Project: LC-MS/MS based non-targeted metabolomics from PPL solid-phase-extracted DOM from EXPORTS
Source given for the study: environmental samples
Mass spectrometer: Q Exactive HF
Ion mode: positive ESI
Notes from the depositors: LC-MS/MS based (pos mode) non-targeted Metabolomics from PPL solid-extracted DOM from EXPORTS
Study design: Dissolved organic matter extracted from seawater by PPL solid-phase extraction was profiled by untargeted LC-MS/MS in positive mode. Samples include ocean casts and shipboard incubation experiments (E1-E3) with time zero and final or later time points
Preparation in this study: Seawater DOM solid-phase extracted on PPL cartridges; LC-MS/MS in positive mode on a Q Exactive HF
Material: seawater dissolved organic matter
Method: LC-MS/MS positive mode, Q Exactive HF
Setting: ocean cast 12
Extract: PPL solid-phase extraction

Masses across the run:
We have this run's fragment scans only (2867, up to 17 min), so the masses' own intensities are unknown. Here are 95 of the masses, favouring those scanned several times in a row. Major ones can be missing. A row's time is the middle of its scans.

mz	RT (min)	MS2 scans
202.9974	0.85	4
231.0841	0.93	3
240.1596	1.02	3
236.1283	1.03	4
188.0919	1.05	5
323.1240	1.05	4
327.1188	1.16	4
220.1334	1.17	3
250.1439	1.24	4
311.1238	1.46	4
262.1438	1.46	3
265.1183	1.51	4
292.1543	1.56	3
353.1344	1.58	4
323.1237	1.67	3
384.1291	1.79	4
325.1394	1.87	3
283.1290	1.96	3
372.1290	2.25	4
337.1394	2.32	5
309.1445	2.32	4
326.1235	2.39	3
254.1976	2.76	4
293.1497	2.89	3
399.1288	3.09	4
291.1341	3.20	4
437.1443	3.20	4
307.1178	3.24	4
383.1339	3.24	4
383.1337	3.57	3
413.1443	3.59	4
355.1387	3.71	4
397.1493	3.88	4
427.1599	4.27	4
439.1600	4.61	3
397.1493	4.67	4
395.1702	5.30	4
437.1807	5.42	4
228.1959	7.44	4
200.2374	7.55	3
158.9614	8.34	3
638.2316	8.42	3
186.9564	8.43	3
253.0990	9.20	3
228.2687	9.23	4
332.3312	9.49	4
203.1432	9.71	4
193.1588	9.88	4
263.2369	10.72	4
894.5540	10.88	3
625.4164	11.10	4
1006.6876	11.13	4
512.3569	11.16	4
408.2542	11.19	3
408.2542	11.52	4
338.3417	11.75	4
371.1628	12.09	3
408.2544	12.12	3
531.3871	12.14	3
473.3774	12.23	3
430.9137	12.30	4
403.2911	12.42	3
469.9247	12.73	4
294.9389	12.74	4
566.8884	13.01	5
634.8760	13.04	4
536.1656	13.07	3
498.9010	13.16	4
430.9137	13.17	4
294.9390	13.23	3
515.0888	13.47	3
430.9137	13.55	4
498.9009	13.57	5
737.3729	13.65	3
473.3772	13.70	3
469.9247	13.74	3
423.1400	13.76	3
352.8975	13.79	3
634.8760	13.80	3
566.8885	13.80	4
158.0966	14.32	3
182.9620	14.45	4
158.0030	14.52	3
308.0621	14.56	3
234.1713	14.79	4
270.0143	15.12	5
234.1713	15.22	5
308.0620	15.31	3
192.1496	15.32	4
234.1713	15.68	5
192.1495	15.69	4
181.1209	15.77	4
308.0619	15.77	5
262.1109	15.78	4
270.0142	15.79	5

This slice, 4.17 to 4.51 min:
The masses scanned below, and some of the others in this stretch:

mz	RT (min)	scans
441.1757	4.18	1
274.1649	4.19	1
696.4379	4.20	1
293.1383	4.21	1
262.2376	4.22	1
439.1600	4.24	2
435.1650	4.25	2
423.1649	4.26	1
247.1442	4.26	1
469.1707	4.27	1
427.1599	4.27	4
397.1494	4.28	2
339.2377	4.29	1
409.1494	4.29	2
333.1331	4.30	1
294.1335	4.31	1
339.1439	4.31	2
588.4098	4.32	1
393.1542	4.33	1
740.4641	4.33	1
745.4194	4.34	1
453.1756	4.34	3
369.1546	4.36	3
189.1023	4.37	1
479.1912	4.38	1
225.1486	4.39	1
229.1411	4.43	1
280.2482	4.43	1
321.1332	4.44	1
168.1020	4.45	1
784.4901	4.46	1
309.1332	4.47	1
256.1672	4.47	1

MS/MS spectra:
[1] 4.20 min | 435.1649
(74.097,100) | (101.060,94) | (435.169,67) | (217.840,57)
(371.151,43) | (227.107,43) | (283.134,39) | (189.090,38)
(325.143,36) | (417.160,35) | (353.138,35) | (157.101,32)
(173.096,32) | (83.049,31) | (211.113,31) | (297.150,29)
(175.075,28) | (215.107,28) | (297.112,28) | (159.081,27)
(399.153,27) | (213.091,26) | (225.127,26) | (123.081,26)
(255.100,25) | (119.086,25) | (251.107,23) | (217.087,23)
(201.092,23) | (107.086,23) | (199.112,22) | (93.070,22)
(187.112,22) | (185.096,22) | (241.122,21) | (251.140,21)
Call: Ion formula probably C22H27O9+. Confidence 0.60.
Annotated peaks: 83.049: C5H7O+; 93.070: C7H9+; 101.060: C5H9O2+; 107.086: C8H11+; 119.086: C9H11+; 123.081: C8H11O+; 157.101: C12H13+; 159.081: C11H11O+; 173.096: C12H13O+; 175.075: C11H11O2+; 185.096: C13H13O+; 187.112: C13H15O+; 199.112: C14H15O+; 201.092: C13H13O2+; 211.113: C15H15O+; 213.091: C14H13O2+; 215.107: C14H15O2+; 217.087: C13H13O3+; 225.127: C16H17O+; 227.107: C15H15O2+; 241.122: C16H17O2+; 251.107: C17H15O2+; 283.134: C18H19O3+; 297.150: C19H21O3+; 371.151: C21H23O6+ (loss of CH2O2 + H2O); 435.169: C22H27O9+ precursor

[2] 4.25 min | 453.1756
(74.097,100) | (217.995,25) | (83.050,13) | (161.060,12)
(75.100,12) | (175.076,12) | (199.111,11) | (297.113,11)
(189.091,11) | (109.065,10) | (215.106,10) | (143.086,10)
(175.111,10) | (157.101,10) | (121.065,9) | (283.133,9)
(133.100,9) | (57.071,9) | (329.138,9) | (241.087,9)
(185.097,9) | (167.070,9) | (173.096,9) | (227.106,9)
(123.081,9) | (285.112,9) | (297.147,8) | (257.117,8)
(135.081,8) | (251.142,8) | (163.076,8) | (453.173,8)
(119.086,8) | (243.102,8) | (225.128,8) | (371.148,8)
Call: Ion formula probably C22H29O10+. This ion alone may not settle the call. Much of the strong signal is not assigned to this ion.

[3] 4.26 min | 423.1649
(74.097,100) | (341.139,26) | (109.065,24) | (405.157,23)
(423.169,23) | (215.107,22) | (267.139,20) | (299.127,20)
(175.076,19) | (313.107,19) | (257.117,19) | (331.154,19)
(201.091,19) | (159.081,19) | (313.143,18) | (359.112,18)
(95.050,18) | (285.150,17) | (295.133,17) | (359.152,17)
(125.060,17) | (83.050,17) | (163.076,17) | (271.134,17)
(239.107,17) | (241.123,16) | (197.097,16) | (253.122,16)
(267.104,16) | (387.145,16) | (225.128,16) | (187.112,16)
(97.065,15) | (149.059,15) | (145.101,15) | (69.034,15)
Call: Ion formula probably C21H27O9+. Confidence 0.62.
Annotated peaks: 69.034: C4H5O+; 83.050: C5H7O+; 95.050: C6H7O+; 97.065: C6H9O+; 109.065: C7H9O+; 125.060: C7H9O2+; 145.101: C11H13+; 149.059: C9H9O2+; 159.081: C11H11O+; 163.076: C10H11O2+; 175.076: C11H11O2+; 187.112: C13H15O+; 197.097: C14H13O+; 201.091: C13H13O2+; 215.107: C14H15O2+; 225.128: C16H17O+; 239.107: C16H15O2+; 241.123: C16H17O2+; 257.117: C16H17O3+; 267.139: C18H19O2+; 271.134: C17H19O3+; 285.150: C18H21O3+; 295.133: C19H19O3+; 313.107: C18H17O5+; 313.143: C19H21O4+; 331.154: C19H23O5+ (loss of C2H4O4); 341.139: C20H21O5+; 387.145: C21H23O7+ (loss of 2 H2O); 423.169: C21H27O9+ precursor

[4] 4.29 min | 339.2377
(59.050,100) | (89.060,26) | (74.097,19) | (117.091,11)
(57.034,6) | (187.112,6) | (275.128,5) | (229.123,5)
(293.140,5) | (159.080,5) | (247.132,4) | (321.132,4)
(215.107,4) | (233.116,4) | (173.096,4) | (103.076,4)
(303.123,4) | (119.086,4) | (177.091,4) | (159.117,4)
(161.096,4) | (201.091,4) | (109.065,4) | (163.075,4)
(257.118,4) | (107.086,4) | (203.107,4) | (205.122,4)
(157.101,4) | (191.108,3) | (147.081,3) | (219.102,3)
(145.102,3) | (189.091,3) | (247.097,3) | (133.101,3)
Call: C16H35O7+; most likely C16H34O7 as [M+H]+. No structure assigned. Confidence 0.93. Class: Organooxygen compounds.
Annotated peaks: 57.034: C3H5O+; 59.050: C3H7O+; 89.060: C4H9O2+; 117.091: C6H13O2+; 159.080: C11H11O+; 173.096: C12H13O+

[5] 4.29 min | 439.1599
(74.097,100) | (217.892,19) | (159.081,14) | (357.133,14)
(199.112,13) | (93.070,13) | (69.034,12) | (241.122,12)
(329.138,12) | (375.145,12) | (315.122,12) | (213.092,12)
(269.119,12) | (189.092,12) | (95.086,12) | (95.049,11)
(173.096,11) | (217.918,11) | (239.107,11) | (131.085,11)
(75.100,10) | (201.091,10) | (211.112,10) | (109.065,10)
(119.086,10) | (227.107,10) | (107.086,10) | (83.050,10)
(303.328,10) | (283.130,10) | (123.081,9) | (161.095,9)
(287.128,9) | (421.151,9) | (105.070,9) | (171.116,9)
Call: Ion formula probably C21H27O10+.

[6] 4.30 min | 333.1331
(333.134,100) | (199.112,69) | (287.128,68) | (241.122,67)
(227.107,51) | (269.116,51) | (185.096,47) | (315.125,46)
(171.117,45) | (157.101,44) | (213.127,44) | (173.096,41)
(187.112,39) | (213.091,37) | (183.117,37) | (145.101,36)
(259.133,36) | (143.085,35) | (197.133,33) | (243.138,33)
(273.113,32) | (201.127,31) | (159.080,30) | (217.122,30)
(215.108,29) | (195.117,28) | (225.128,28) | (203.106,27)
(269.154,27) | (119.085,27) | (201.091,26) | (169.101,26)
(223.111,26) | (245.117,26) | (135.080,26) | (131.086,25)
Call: C18H21O6+; most likely C18H20O6 as [M+H]+. No structure assigned. Confidence 0.78.
Annotated peaks: 119.085: C9H11+; 131.086: C10H11+; 135.080: C9H11O+; 143.085: C11H11+; 145.101: C11H13+; 157.101: C12H13+; 159.080: C11H11O+; 169.101: C13H13+; 171.117: C13H15+; 173.096: C12H13O+; 183.117: C14H15+; 185.096: C13H13O+; 187.112: C13H15O+; 195.117: C15H15+; 197.133: C15H17+; 199.112: C14H15O+; 201.091: C13H13O2+; 213.091: C14H13O2+; 213.127: C15H17O+; 215.108: C14H15O2+; 225.128: C16H17O+; 227.107: C15H15O2+; 243.138: C16H19O2+ (loss of C2H2O4); 245.117: C15H17O3+ (loss of C3H4O3); 259.133: C16H19O3+ (loss of C2H2O3); 273.113: C16H17O4+ (loss of C2H4O2); 287.128: C17H19O4+ (loss of CH2O2); 333.134: C18H21O6+ precursor

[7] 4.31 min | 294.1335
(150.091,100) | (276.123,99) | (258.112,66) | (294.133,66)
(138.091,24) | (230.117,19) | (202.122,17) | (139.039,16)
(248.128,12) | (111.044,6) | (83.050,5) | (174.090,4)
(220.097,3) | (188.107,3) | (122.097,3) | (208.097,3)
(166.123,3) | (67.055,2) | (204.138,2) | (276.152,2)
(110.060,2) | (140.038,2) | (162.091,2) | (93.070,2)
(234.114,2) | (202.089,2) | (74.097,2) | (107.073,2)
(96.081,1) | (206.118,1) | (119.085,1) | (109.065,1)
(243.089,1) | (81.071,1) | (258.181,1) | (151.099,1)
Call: C15H20NO5+; most likely C15H19NO5 as [M+H]+. No structure assigned. Confidence 0.83.
Annotated peaks: 83.050: C5H7O+; 111.044: C6H7O2+; 138.091: C8H12NO+; 139.039: C7H7O3+; 150.091: C9H12NO+; 202.122: C13H16NO+ (loss of C2H4O4); 230.117: C14H16NO2+ (loss of CH2O2 + H2O); 248.128: C14H18NO3+ (loss of CH2O2); 258.112: C15H16NO3+ (loss of 2 H2O); 276.123: C15H18NO4+ (loss of H2O); 294.133: C15H20NO5+ precursor

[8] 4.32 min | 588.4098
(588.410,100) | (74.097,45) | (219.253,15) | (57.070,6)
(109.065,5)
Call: [M+Na]+ of C30H55N5O5; best candidate, uncertain: O=C1CCCCCNC(=O)CCCCCNC(=O)CCCCCNC(=O)CCCCCNC(=O)CCCCCN1. This ion alone may not settle the call. Confidence 0.53.
Annotated peaks: 57.070: C4H9+; 74.097: C4H12N+; 109.065: C7H9O+; 588.410: C30H55N5NaO5+ precursor

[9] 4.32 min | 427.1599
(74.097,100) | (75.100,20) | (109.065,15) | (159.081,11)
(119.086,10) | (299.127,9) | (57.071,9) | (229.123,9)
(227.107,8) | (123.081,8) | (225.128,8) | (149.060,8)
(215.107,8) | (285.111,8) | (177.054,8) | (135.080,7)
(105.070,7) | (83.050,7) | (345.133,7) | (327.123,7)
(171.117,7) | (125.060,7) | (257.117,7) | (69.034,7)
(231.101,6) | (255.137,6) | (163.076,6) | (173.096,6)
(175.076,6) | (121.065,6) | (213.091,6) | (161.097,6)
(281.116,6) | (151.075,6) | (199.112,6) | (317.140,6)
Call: The ion is C20H27O10+. This ion alone may not settle the call. Much of the strong signal is not assigned to this ion.

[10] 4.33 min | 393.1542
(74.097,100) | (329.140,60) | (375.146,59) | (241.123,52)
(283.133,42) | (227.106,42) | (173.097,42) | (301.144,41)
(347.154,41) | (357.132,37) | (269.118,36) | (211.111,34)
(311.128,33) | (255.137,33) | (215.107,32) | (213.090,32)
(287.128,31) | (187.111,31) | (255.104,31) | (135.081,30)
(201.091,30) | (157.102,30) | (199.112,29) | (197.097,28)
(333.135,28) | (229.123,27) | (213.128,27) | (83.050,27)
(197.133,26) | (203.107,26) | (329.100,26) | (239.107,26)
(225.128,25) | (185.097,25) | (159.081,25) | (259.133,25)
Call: Precursor loses H2O to 375.146, C2H4O2 to 333.135, CH2O2 + H2O to 329.140, C6H12O6 to 213.090. Low-mass fragments fit 157.102 C12H13+, 135.081 C9H11O+, 83.050 C5H7O+, 74.097 C4H12N+.

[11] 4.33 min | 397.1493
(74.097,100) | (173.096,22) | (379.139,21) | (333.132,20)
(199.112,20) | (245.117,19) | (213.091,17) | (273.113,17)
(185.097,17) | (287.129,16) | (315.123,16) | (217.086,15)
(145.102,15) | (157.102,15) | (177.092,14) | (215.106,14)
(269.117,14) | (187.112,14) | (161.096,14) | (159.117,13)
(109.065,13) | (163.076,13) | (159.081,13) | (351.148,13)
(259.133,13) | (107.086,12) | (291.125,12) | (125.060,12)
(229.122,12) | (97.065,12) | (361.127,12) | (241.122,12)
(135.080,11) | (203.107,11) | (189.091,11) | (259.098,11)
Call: C19H25O9+; most likely C19H24O9 as [M+H]+. No structure assigned. Confidence 0.89.
Annotated peaks: 97.065: C6H9O+; 107.086: C8H11+; 109.065: C7H9O+; 125.060: C7H9O2+; 135.080: C9H11O+; 145.102: C11H13+; 157.102: C12H13+; 159.081: C11H11O+; 159.117: C12H15+; 161.096: C11H13O+; 163.076: C10H11O2+; 173.096: C12H13O+; 177.092: C11H13O2+; 185.097: C13H13O+; 187.112: C13H15O+; 189.091: C12H13O2+; 199.112: C14H15O+; 203.107: C13H15O2+; 213.091: C14H13O2+; 215.106: C14H15O2+; 217.086: C13H13O3+; 229.122: C15H17O2+; 241.122: C16H17O2+; 245.117: C15H17O3+; 259.098: C15H15O4+; 269.117: C17H17O3+; 273.113: C16H17O4+; 287.129: C17H19O4+; 315.123: C18H19O5+

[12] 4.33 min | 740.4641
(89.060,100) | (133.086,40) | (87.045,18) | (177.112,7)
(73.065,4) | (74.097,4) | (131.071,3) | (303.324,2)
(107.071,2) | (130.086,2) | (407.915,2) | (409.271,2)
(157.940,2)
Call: [M+NH4]+ of C32H66O17, probably HO-PEG16-OH, OCCOCCOCCOCCOCCOCCOCCOCCOCCOCCOCCOCCOCCOCCOCCOCCO. Confidence 0.84. Class: Organooxygen compounds.
Annotated peaks: 87.045: C4H7O2+; 89.060: C4H9O2+; 133.086: C6H13O3+; 177.112: C8H17O4+
Possible structures for C32H66O17 [M+NH4]+ (probability): HO-PEG16-OH, OCCOCCOCCOCCOCCOCCOCCOCCOCCOCCOCCOCCOCCOCCOCCOCCO: 0.84; other: 0.16

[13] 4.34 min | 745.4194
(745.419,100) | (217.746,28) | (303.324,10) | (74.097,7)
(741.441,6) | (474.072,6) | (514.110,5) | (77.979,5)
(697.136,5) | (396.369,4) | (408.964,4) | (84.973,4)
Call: Elutes with scan 12, and together they fit one molecule, C32H66O17, as [M+NH4]+ there and [M+Na]+ here. The ion is then C32H66NaO17+.

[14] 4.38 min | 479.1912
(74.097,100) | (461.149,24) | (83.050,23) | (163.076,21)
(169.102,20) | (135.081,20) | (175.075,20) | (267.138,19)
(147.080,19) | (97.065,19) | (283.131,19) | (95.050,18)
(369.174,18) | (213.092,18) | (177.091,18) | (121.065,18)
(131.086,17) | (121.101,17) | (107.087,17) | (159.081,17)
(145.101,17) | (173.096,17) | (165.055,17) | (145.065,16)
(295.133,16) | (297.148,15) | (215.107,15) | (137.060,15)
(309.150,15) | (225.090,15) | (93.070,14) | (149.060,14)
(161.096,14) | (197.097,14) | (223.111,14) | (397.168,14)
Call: Ion formula probably C24H31O10+. Confidence 0.60.
Annotated peaks: 83.050: C5H7O+; 93.070: C7H9+; 95.050: C6H7O+; 97.065: C6H9O+; 107.087: C8H11+; 121.065: C8H9O+; 121.101: C9H13+; 131.086: C10H11+; 135.081: C9H11O+; 137.060: C8H9O2+; 145.065: C10H9O+; 145.101: C11H13+; 147.080: C10H11O+; 149.060: C9H9O2+; 159.081: C11H11O+; 161.096: C11H13O+; 163.076: C10H11O2+; 165.055: C9H9O3+; 169.102: C13H13+; 173.096: C12H13O+; 175.075: C11H11O2+; 177.091: C11H13O2+; 197.097: C14H13O+; 213.092: C14H13O2+; 215.107: C14H15O2+; 267.138: C18H19O2+; 295.133: C19H19O3+; 309.150: C20H21O3+

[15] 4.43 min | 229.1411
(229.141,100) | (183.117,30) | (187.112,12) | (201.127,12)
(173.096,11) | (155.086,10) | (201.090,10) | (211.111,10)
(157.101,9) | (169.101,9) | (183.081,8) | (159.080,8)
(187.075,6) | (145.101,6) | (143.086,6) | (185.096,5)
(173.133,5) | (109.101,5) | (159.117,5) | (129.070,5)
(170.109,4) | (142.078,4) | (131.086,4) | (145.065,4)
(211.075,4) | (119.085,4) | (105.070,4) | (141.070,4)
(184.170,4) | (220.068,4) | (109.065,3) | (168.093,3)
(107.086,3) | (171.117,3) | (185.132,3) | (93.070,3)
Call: The ion is C10H22NaO4+. This ion alone may not settle the call.

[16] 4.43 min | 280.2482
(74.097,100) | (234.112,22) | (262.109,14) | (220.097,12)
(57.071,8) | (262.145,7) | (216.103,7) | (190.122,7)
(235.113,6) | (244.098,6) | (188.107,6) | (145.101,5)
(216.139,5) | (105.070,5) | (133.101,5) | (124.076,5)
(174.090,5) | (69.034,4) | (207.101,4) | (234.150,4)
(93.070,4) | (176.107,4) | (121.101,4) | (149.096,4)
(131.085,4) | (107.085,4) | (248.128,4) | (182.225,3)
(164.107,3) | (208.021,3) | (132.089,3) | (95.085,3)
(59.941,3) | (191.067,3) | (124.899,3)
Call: Low-mass fragments fit 74.097 C4H12N+.

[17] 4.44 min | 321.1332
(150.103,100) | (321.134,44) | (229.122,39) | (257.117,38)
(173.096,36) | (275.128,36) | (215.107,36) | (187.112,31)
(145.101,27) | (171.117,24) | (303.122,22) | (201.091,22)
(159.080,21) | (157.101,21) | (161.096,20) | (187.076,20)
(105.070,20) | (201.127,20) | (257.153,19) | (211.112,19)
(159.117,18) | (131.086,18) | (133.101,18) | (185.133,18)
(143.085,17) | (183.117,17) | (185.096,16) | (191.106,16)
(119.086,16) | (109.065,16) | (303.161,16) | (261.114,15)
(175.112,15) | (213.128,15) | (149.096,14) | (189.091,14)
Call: C17H21O6+; most likely C17H20O6 as [M+H]+. No structure assigned. Confidence 0.88.
Annotated peaks: 105.070: C8H9+; 109.065: C7H9O+; 119.086: C9H11+; 131.086: C10H11+; 133.101: C10H13+; 143.085: C11H11+; 145.101: C11H13+; 149.096: C10H13O+; 157.101: C12H13+; 159.080: C11H11O+; 159.117: C12H15+; 161.096: C11H13O+; 171.117: C13H15+; 173.096: C12H13O+; 175.112: C12H15O+; 183.117: C14H15+; 185.096: C13H13O+; 185.133: C14H17+; 187.076: C12H11O2+; 187.112: C13H15O+; 189.091: C12H13O2+; 191.106: C12H15O2+; 201.091: C13H13O2+; 201.127: C14H17O+; 211.112: C15H15O+; 213.128: C15H17O+; 215.107: C14H15O2+; 229.122: C15H17O2+ (loss of C2H4O4); 257.117: C16H17O3+ (loss of CH2O2 + H2O); 275.128: C16H19O4+ (loss of CH2O2); 321.134: C17H21O6+ precursor

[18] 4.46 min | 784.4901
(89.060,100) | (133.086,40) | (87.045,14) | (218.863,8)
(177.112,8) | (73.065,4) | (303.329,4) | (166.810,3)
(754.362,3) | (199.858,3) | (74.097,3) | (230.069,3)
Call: [M+NH4]+ of C34H70O18, probably HO-PEG17-OH, OCCOCCOCCOCCOCCOCCOCCOCCOCCOCCOCCOCCOCCOCCOCCOCCOCCO. Confidence 0.85. Class: Organooxygen compounds.
Annotated peaks: 73.065: C4H9O+; 87.045: C4H7O2+; 89.060: C4H9O2+; 133.086: C6H13O3+; 177.112: C8H17O4+
Possible structures for C34H70O18 [M+NH4]+ (probability): HO-PEG17-OH, OCCOCCOCCOCCOCCOCCOCCOCCOCCOCCOCCOCCOCCOCCOCCOCCOCCO: 0.85; other: 0.15

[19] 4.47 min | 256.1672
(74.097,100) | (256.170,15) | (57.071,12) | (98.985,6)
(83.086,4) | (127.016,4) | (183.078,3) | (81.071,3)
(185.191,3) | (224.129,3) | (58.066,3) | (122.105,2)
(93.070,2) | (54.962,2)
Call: Ion formula probably C17H22NO+. Confidence 0.67.
Annotated peaks: 57.071: C4H9+; 74.097: C4H12N+; 256.170: C17H22NO+ precursor

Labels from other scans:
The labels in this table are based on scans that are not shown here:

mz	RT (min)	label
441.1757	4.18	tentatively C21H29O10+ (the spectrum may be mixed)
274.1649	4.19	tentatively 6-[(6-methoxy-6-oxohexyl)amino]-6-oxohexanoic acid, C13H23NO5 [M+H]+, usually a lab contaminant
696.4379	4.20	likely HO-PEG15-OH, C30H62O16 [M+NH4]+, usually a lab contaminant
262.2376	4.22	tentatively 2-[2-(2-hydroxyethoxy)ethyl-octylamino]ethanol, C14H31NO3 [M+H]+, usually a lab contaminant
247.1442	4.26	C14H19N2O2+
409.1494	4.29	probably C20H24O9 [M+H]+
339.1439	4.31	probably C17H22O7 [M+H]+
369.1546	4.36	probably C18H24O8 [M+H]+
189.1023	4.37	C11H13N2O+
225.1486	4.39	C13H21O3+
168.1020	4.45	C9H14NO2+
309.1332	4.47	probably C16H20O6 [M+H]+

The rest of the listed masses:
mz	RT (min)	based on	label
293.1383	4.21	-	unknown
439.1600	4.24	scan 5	tentatively C21H27O10+
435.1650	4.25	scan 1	tentatively C22H27O9+
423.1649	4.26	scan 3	tentatively C21H27O9+
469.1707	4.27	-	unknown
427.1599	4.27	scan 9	probably C20H27O10+ (the spectrum may be mixed)
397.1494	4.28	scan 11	probably C19H24O9 [M+H]+
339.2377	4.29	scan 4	probably C16H34O7 [M+H]+
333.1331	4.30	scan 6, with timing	probably [M+H-2H2O]+ of the molecule that gives 369.1546 (C18H24O8)
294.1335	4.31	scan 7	probably C15H19NO5 [M+H]+
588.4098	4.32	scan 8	tentatively O=C1CCCCCNC(=O)CCCCCNC(=O)CCCCCNC(=O)CCCCCNC(=O)CCCCCN1, C30H55N5O5 [M+Na]+, usually a lab contaminant
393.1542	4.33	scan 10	unknown
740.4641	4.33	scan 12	likely HO-PEG16-OH, C32H66O17 [M+NH4]+, usually a lab contaminant
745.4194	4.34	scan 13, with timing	probably [M+Na]+ of the molecule that gives 740.4641 (likely HO-PEG16-OH), usually a lab contaminant
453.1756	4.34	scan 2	tentatively C22H29O10+ (the spectrum may be mixed)
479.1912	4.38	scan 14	tentatively C24H31O10+
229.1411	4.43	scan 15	probably C10H22NaO4+
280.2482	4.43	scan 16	unknown
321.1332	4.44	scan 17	probably C17H20O6 [M+H]+
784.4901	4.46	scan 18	likely HO-PEG17-OH, C34H70O18 [M+NH4]+, usually a lab contaminant
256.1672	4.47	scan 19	tentatively C17H22NO+

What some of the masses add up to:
- At 4.33 min, 2 masses probably come from one molecule, likely HO-PEG16-OH (C32H66O17), usually a lab contaminant: 740.4641 [M+NH4]+ and 745.4194 [M+Na]+.
- At 4.36 min, 2 masses probably come from one molecule, C18H24O8: 369.1546 [M+H]+ and 333.1331 [M+H-2H2O]+.